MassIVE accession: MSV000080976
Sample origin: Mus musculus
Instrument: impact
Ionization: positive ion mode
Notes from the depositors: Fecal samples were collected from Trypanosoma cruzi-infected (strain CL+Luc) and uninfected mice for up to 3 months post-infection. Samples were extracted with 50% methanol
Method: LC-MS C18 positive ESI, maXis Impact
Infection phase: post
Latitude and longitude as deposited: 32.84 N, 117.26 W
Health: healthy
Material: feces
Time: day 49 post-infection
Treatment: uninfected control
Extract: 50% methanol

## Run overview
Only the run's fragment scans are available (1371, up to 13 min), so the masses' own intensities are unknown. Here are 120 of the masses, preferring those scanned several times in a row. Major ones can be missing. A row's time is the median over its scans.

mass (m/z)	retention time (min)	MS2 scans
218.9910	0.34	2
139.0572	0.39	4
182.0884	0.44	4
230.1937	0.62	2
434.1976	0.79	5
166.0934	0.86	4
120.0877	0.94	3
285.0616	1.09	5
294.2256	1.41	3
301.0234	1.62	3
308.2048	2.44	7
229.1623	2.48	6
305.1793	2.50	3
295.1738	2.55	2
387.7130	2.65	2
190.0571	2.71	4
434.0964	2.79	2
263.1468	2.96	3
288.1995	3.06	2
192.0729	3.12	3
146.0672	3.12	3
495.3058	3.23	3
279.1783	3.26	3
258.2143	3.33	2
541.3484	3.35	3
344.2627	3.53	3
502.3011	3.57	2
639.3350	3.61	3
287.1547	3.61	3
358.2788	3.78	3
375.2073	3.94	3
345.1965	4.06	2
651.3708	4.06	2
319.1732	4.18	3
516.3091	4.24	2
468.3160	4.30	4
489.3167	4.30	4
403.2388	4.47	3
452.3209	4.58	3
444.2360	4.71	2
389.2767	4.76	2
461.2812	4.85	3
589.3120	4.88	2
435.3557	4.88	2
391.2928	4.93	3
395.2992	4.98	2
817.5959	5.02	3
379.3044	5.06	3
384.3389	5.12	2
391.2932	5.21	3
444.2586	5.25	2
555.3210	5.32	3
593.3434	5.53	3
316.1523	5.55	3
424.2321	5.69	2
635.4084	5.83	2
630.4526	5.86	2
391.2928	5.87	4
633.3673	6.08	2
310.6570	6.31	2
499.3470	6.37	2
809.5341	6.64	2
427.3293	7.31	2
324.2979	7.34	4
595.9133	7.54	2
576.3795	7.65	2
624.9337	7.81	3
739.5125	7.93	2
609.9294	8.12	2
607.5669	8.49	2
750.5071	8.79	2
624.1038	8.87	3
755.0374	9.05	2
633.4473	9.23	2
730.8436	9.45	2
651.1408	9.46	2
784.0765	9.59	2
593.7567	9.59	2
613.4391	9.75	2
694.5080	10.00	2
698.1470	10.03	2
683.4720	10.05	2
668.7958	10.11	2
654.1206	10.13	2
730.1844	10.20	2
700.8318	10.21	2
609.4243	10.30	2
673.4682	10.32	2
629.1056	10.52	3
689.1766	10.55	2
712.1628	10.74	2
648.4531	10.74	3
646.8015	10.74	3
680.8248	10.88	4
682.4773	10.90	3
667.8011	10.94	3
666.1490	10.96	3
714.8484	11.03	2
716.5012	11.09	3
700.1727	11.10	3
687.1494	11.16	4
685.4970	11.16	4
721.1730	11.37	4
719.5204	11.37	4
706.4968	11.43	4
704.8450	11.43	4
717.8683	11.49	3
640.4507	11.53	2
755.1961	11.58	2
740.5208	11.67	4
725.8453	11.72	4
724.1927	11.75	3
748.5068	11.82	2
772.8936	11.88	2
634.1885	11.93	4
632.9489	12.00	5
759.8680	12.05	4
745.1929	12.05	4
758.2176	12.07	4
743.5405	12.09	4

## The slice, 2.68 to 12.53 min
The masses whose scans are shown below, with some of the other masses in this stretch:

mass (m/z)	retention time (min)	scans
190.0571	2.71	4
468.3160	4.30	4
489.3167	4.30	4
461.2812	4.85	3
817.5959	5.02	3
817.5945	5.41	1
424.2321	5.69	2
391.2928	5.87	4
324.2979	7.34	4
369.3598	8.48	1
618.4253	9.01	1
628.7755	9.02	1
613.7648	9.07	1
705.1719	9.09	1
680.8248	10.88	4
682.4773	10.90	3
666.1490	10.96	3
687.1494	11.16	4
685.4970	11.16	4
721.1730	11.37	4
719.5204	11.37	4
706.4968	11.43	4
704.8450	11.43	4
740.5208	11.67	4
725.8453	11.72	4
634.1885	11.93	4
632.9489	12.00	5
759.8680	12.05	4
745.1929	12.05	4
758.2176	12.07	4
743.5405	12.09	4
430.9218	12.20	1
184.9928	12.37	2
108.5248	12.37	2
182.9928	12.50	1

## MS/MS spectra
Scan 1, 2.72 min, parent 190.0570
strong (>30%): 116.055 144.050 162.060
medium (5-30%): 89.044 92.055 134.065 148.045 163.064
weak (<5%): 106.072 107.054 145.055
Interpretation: Ion C7H12NO3S+, likely [M+H]+ of C7H11NO3S; structure open. Confidence 0.91. Class: Carboxylic acids and derivatives.
Possible structures for C7H11NO3S [M+H]+ (probability):
- 0.13 CC(NC1CCSC1=O)C(=O)O
- 0.87 something else
Fragment ions:
- 107.054 C4H11OS+ loss of C3HNO2
- 116.055 C5H10NS+ loss of C2H2O3
- 134.065 C5H12NOS+ loss of C2O2
- 144.050 C6H10NOS+ loss of CH2O2
- 148.045 C5H10NO2S+ loss of C2H2O
- 162.060 C6H12NO2S+ loss of CO

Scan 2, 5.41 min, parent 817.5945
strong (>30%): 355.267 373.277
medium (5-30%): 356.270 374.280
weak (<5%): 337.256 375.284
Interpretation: Ion formula C48H81O10+; adduct and structure open. Confidence 1.00.
Fragment ions:
- 355.267 C24H35O2+
- 373.277 C24H37O3+

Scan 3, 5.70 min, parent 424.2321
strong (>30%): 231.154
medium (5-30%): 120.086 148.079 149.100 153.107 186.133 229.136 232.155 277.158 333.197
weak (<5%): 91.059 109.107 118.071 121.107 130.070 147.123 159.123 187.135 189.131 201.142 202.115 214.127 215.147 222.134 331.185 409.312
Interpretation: Best formula C19H30FN7OS as [M+H]+; not identified further.
Fragment ions:
- 120.086 C5H14NS+
- 148.079 C6H14NOS+
- 149.100 C7H17OS+
- 153.107 C10H14F+
- 186.133 C10H20NS+
- 189.131 C10H21OS+
- 277.158 C13H18FN6+

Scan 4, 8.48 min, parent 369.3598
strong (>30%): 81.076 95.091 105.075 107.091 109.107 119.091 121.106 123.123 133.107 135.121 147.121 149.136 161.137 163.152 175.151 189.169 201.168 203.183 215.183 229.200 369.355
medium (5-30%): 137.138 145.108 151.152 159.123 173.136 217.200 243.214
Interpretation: Low-mass fragments fit 145.108 C5H13N4O+.

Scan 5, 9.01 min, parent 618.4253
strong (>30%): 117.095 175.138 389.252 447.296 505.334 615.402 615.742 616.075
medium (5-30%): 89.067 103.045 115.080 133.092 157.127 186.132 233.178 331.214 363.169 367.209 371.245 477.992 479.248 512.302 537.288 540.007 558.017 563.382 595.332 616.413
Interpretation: Ion formula probably C32H60NO10+. This spectrum alone may not be enough to confirm it. Some main peaks are unassigned, so the spectrum may be mixed.

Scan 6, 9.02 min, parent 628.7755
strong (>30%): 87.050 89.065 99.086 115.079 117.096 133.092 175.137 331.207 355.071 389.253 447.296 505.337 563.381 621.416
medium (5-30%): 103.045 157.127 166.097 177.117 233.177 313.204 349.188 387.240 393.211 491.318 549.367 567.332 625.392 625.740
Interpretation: Reads as siloxane background ion. A better scan would help confirm this. Confidence 0.86.

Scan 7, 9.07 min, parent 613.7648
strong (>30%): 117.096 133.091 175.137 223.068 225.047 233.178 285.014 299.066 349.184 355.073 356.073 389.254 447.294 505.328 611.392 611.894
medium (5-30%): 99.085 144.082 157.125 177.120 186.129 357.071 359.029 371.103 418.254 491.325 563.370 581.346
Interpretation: Low-mass fragments fit 157.125 C9H17O2+, 144.082 C10H10N+.

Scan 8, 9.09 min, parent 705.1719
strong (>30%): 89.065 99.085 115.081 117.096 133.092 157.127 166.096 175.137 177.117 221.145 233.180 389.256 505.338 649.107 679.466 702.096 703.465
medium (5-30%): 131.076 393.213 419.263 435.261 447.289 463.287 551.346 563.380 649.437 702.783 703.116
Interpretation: Formula C27H30F2N4O16 ([M+H]+), rings plus double bonds: 14. No structure assigned.
Fragment ions:
- 177.117 C6H14FN4O+
- 649.107 C23H23F2N4O16+ loss of C4H8

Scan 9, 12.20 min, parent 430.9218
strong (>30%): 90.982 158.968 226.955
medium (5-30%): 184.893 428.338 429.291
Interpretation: Reads as inorganic or metal-containing ion. A better scan would help confirm this. Confidence 0.64.

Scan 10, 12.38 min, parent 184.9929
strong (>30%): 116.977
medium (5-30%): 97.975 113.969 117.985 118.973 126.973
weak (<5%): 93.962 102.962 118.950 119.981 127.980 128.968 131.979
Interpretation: Reads as inorganic or metal-containing ion. Confidence 0.80.

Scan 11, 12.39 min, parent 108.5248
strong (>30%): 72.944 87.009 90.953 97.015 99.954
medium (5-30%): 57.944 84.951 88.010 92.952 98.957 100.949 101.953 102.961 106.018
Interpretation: Reads as inorganic or metal-containing ion. Confidence 0.80.

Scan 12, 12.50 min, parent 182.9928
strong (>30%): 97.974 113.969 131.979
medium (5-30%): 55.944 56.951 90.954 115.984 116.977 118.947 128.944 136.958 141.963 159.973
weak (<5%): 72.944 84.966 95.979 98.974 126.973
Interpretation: Reads as inorganic or metal-containing ion. Confidence 0.80.

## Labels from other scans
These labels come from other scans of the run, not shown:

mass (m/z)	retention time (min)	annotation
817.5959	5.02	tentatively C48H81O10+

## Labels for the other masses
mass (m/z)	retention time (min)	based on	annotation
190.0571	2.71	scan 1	probably C7H11NO3S [M+H]+
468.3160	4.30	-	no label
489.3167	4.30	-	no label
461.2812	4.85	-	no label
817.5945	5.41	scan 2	C48H81O10+
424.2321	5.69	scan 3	probably C19H30FN7OS [M+H]+
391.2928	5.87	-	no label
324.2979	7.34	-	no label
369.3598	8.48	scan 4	no label
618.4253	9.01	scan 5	tentatively C32H60NO10+ (the spectrum may be mixed)
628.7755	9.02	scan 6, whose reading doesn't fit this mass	likely an ethoxylated polymer, one of a series with steps of C2H4O
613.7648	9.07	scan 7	no label
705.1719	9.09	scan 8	probably C27H30F2N4O16 [M+H]+
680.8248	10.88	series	likely an ethoxylated polymer, one of a series with steps of C2H4O
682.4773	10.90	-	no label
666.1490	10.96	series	likely an ethoxylated polymer, one of a series with steps of C2H4O
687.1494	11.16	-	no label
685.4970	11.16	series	likely an ethoxylated polymer, one of a series with steps of C2H4O
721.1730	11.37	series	likely an ethoxylated polymer, one of a series with steps of C2H4O
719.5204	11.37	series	likely an ethoxylated polymer, one of a series with steps of C2H4O
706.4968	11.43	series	likely an ethoxylated polymer, one of a series with steps of C2H4O
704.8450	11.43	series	likely an ethoxylated polymer, one of a series with steps of C2H4O
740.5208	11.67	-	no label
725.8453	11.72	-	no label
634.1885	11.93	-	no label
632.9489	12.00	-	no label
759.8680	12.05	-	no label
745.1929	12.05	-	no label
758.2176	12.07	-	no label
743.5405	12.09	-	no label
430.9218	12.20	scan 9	probably an inorganic or metal-containing ion
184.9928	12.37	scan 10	probably an inorganic or metal-containing ion
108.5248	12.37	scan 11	probably an inorganic or metal-containing ion
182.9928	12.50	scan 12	probably an inorganic or metal-containing ion